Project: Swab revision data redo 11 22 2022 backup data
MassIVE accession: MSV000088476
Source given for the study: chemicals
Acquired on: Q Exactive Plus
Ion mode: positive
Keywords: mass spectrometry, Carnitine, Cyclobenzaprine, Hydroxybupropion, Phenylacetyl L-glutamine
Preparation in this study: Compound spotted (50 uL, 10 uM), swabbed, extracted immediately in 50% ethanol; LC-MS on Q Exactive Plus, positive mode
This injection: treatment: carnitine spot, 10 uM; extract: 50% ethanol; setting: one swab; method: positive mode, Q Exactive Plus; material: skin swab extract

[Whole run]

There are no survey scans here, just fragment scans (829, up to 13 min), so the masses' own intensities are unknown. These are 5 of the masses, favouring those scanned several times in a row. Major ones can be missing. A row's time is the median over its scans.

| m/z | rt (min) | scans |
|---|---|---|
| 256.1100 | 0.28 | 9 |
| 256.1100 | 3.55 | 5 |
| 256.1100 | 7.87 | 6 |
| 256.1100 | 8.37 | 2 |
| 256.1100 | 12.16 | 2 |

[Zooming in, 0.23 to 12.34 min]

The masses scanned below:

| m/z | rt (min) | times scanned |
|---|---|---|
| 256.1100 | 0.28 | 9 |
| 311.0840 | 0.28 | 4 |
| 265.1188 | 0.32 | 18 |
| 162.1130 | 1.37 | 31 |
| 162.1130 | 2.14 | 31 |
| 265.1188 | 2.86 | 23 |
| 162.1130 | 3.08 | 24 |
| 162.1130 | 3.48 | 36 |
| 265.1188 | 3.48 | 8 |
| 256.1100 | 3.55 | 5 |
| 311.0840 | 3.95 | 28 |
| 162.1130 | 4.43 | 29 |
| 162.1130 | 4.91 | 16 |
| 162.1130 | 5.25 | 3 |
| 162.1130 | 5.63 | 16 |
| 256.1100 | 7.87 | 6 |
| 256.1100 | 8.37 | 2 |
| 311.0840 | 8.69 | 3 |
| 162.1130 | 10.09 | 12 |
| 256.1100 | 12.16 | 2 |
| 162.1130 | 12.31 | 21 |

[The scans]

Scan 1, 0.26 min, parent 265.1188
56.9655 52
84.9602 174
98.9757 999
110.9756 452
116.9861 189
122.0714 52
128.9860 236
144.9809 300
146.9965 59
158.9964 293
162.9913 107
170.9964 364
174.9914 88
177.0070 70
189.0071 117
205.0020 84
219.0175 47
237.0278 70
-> Probably not a sample metabolite as such: calcium adduct ion, CaC7H21N4O4+.

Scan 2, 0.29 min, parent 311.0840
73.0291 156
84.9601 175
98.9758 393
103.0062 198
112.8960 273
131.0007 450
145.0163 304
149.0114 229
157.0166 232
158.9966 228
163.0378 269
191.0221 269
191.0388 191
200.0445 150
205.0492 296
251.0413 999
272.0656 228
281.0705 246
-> Reads as metal adduct ion.

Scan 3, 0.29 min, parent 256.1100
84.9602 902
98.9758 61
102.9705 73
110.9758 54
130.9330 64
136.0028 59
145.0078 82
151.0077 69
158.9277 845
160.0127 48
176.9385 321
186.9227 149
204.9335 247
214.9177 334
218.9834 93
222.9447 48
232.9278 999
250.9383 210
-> Reads as inorganic or metal-containing ion. This scan alone may not settle the call.

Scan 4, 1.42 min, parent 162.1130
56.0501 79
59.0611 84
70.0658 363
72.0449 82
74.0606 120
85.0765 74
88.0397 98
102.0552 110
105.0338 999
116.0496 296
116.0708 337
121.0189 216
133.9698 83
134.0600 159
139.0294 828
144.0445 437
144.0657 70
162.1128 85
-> Ion formula probably C7H16NO3+.

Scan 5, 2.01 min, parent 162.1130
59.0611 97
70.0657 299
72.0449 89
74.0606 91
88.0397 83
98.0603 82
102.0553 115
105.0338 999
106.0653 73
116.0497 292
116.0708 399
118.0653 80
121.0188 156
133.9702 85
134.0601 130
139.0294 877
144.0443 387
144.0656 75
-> Ion formula probably C7H16NO3+.

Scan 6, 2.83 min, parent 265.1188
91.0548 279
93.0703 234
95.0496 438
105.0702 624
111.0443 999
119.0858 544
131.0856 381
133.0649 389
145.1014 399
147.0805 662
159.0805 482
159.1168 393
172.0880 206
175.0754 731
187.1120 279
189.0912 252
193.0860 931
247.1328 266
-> Likely Phenylacetylglutamine, NC(=O)CCC(NC(=O)Cc1ccccc1)C(=O)O (C13H16N2O4, [M+H]+). Likely class: Carboxylic acids and derivatives. This scan alone may not settle the call.
Peaks: m/z 91.0548 C7H7+ benzyl/tropylium | m/z 93.0703 C7H9+ (piece *Cc1ccccc1) | m/z 95.0496 C6H7O+ (loss of C7H10N2O3) | m/z 105.0702 C8H9+ (loss of C5H8N2O4) | m/z 111.0443 C6H7O2+ (loss of C7H10N2O2) | m/z 119.0858 C9H11+ (loss of C4H6N2O4) | m/z 131.0856 C10H11+ (loss of C3H6N2O4) | m/z 133.0649 C9H9O+ (loss of C4H8N2O3) | m/z 145.1014 C11H13+ (loss of C2H4N2O4) | m/z 147.0805 C10H11O+ (loss of C3H6N2O3) | m/z 159.0805 C11H11O+ (loss of C2H6N2O3) | m/z 159.1168 C12H15+ (loss of CH2N2O4) | m/z 172.0880 C12H12O+• | m/z 175.0754 C11H11O2+ (loss of C2H6N2O2) | m/z 189.0912 C12H13O2+ (loss of CH4N2O2) | m/z 193.0860 C11H13O3+ (loss of C2H4N2O)
Possible structures for C13H16N2O4 [M+H]+ (probability): Phenylacetylglutamine, NC(=O)CCC(NC(=O)Cc1ccccc1)C(=O)O (72%) | something else (28%)

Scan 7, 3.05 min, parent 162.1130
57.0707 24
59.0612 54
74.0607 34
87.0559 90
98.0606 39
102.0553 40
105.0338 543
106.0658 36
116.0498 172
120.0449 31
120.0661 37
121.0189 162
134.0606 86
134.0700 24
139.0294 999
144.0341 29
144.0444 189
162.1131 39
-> Ion formula probably C7H16NO3+. This ion alone may not settle the call.

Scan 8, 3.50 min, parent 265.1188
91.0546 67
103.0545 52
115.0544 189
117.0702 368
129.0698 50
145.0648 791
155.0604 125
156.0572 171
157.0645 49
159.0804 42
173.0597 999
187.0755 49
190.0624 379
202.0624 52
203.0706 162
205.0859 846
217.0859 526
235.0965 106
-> Likely formula C13H16N2O4 ([M+H]+, ion C13H17N2O4+).
Peaks: m/z 91.0546 C7H7+ (loss of C6H10N2O4) | m/z 103.0545 C8H7+ (loss of C5H10N2O4) | m/z 115.0544 C9H7+ (loss of C4H10N2O4) | m/z 117.0702 C9H9+ (loss of C4H8N2O4) | m/z 129.0698 C10H9+ (loss of C3H8N2O4) | m/z 145.0648 C10H9O+ (loss of C3H8N2O3) | m/z 155.0604 C10H7N2+ | m/z 156.0572 C11H8O+• | m/z 157.0645 C11H9O+ (loss of C2H8N2O3) | m/z 159.0804 C11H11O+ (loss of C2H6N2O3) | m/z 173.0597 C11H9O2+ (loss of C2H8N2O2) | m/z 187.0755 C12H11O2+ (loss of CH6N2O2) | m/z 190.0624 C11H10O3+• | m/z 203.0706 C12H11O3+ (loss of CH6N2O) | m/z 205.0859 C12H13O3+ (loss of CH4N2O)

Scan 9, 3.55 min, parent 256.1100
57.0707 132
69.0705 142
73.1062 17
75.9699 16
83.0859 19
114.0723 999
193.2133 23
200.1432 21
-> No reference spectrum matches. Formula: undetermined. Fragments with one fitting formula: 69.0705 C5H9+, 57.0707 C4H9+.

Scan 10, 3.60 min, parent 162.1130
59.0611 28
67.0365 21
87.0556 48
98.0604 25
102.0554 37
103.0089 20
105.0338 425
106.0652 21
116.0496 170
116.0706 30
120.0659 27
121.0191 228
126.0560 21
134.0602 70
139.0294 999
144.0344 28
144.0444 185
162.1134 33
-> Ion formula probably C7H16NO3+. This scan alone may not settle the call.

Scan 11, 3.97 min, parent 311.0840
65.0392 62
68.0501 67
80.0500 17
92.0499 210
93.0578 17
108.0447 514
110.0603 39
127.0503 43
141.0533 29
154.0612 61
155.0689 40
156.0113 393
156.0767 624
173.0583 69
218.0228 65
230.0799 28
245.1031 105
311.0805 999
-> Likely Sulfadimethoxine, COc1cc(NS(=O)(=O)c2ccc(N)cc2)nc(OC)n1 (C12H14N4O4S, [M+H]+). Likely class: Benzene and substituted derivatives.
Peaks: m/z 65.0392 C5H5+ | m/z 68.0501 C4H6N+ | m/z 92.0499 C6H6N+ (piece *c1ccc(N)cc1) | m/z 108.0447 C6H6NO+ | m/z 110.0603 C6H8NO+ | m/z 127.0503 C5H7N2O2+ (loss of C7H8N2O2S) | m/z 154.0612 C6H8N3O2+ (piece *Nc1cc(OC)nc(OC)n1) | m/z 156.0113 C6H6NO2S+ (piece *S(=O)(=O)c1ccc(N)cc1) | m/z 156.0767 C6H10N3O2+ (piece *Nc1cc(OC)nc(OC)n1) | m/z 173.0583 C9H7N3O+• | m/z 218.0228 C6H8N3O4S+ (piece *S(=O)(=O)Nc1cc(OC)nc(OC)n1) | m/z 245.1031 C12H13N4O2+ (loss of H2O2S) | m/z 311.0805 precursor
Possible structures for C12H14N4O4S [M+H]+ (probability): Sulfadimethoxine, COc1cc(NS(=O)(=O)c2ccc(N)cc2)nc(OC)n1 (79%) | sulphamoprine, COc1cc(OC)nc(NS(=O)(=O)c2ccc(N)cc2)n1 (9%) | Sulfadoxine, COc1ncnc(NS(=O)(=O)c2ccc(N)cc2)c1OC (5%) | something else (7%)

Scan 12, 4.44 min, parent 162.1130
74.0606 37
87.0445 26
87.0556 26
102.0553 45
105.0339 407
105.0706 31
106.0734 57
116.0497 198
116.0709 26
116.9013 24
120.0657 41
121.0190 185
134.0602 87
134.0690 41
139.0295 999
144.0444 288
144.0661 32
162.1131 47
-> Ion formula probably C7H16NO3+. This ion alone may not settle the call.

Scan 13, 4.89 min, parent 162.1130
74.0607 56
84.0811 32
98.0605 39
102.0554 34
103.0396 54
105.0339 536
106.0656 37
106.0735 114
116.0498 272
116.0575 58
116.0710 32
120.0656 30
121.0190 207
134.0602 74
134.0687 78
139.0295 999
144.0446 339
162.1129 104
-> Ion formula probably C7H16NO3+. This ion alone may not settle the call.

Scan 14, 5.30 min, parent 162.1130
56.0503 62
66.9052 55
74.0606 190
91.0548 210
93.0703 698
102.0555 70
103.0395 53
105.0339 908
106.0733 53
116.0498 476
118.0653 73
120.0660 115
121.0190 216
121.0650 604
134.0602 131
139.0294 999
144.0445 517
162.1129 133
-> Ion formula probably C7H16NO3+. This ion alone may not settle the call.

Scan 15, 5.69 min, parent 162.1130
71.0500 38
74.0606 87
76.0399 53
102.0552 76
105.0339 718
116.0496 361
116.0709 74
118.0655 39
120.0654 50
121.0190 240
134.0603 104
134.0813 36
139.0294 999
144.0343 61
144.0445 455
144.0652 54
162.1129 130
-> Ion formula probably C7H16NO3+. This ion alone may not settle the call.

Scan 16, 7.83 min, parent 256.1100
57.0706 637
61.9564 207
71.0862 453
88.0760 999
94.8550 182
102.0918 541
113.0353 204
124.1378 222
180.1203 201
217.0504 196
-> Likely formula C13H18ClNO2 ([M+H]+, ion C13H19ClNO2+). This scan alone may not settle the call.
Peaks: m/z 57.0706 C4H9+ (loss of C9H10ClNO2) | m/z 71.0862 C5H11+ (loss of C8H8ClNO2) | m/z 88.0760 C4H10NO+ (loss of C9H9ClO) | m/z 102.0918 C5H12NO+ (loss of C8H7ClO)

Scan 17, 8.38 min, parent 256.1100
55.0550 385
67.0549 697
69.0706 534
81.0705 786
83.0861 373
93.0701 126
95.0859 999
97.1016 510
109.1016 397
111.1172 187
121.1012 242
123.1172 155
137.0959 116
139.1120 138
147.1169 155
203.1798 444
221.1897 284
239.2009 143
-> Ion formula probably C13H19ClNO2+. The call may need more than this one scan.
Peaks: m/z 55.0550 C4H7+ | m/z 67.0549 C5H7+ (loss of C8H12ClNO2) | m/z 69.0706 C5H9+ (loss of C8H10ClNO2) | m/z 81.0705 C6H9+ (loss of C7H10ClNO2) | m/z 83.0861 C6H11+ (loss of C7H8ClNO2) | m/z 93.0701 C7H9+ (loss of C6H10ClNO2) | m/z 95.0859 C7H11+ (loss of C6H8ClNO2) | m/z 97.1016 C7H13+ (loss of C6H6ClNO2) | m/z 109.1016 C8H13+ (loss of C5H6ClNO2) | m/z 111.1172 C8H15+ (loss of C5H4ClNO2) | m/z 121.1012 C9H13+ (loss of C4H6ClNO2) | m/z 123.1172 C9H15+ (loss of C4H4ClNO2) | m/z 137.0959 C9H13O+ (loss of C4H6ClNO) | m/z 139.1120 C9H15O+ (loss of C4H4ClNO) | m/z 147.1169 C11H15+ (loss of C2H4ClNO2)

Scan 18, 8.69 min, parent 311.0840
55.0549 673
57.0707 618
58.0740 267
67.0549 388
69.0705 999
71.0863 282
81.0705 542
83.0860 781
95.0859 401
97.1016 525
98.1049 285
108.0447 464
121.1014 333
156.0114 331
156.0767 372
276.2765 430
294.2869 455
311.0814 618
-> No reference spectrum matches. Formula: undetermined. Fragments with one fitting formula: 97.1016 C7H13+, 95.0859 C7H11+, 83.0860 C6H11+, 81.0705 C6H9+, 71.0863 C5H11+, 69.0705 C5H9+, 67.0549 C5H7+, 57.0707 C4H9+, 55.0549 C4H7+.

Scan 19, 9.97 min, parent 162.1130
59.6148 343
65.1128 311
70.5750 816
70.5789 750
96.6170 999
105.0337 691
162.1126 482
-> Ion formula probably C7H16NO3+. This scan alone may not settle the call.

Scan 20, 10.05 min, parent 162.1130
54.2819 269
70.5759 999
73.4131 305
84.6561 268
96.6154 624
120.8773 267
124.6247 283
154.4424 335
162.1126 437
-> Ion formula probably C7H16NO3+. This scan alone may not settle the call.

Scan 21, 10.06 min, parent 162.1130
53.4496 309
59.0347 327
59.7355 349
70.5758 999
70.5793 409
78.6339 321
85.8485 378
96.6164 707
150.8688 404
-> Ion formula probably C7H16NO3+. This scan alone may not settle the call.

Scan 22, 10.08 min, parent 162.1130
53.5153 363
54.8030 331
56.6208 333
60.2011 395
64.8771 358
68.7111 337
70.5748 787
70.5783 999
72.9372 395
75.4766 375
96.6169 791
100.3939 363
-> Ion formula probably C7H16NO3+. This scan alone may not settle the call.

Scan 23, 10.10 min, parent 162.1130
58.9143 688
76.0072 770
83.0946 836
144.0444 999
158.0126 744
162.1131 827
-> Ion formula probably C7H16NO3+.

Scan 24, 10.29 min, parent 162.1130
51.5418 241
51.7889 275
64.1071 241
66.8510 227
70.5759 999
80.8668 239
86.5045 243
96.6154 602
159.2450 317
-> Ion formula probably C7H16NO3+. This scan alone may not settle the call.

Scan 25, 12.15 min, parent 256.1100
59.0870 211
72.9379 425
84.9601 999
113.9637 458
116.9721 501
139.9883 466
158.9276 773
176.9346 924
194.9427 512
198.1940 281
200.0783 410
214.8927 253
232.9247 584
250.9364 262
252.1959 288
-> Ion formula probably C13H19ClNO2+. This scan alone may not settle the call. Some main peaks are unassigned, so the spectrum may be mixed.

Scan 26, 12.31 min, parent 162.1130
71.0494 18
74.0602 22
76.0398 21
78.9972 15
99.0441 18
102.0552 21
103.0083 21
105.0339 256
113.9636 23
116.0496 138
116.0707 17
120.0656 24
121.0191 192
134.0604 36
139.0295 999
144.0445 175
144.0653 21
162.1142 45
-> Ion formula probably C7H16NO3+. This ion alone may not settle the call.

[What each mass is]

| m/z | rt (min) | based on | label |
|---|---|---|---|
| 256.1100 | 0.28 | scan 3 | probably an inorganic or metal-containing ion |
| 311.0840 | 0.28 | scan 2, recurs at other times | probably a metal adduct ion (perhaps background, or a peak's tail) |
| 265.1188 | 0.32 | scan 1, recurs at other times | probably a calcium adduct ion (perhaps background, or a peak's tail) |
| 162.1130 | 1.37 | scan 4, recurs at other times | tentatively C7H16NO3+ (perhaps background, or a peak's tail) |
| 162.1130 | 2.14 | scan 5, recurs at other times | tentatively C7H16NO3+ (perhaps background, or a peak's tail) |
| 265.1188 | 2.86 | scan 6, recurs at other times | likely Phenylacetylglutamine, C13H16N2O4 [M+H]+ (perhaps background, or a peak's tail) |
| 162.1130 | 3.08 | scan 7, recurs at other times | tentatively C7H16NO3+ (perhaps background, or a peak's tail) |
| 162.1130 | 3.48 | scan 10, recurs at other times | tentatively C7H16NO3+ (perhaps background, or a peak's tail) |
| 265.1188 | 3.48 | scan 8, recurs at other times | probably C13H16N2O4 [M+H]+ (perhaps background, or a peak's tail) |
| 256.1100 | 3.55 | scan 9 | unknown |
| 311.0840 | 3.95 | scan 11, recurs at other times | likely Sulfadimethoxine, C12H14N4O4S [M+H]+, often an added standard (perhaps background, or a peak's tail) |
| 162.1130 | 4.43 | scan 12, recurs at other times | tentatively C7H16NO3+ (perhaps background, or a peak's tail) |
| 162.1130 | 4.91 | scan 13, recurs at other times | tentatively C7H16NO3+ (perhaps background, or a peak's tail) |
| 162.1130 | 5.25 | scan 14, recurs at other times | tentatively C7H16NO3+ (perhaps background, or a peak's tail) |
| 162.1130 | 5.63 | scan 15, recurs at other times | tentatively C7H16NO3+ (perhaps background, or a peak's tail) |
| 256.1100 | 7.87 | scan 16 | probably C13H18ClNO2 [M+H]+ |
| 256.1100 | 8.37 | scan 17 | tentatively C13H19ClNO2+ |
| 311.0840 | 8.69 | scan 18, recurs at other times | unknown (perhaps background, or a peak's tail) |
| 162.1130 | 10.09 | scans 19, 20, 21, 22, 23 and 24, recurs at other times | tentatively C7H16NO3+ (perhaps background, or a peak's tail) |
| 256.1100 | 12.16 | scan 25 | tentatively C13H19ClNO2+ (the spectrum may be mixed) |
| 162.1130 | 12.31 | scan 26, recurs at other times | tentatively C7H16NO3+ (perhaps background, or a peak's tail) |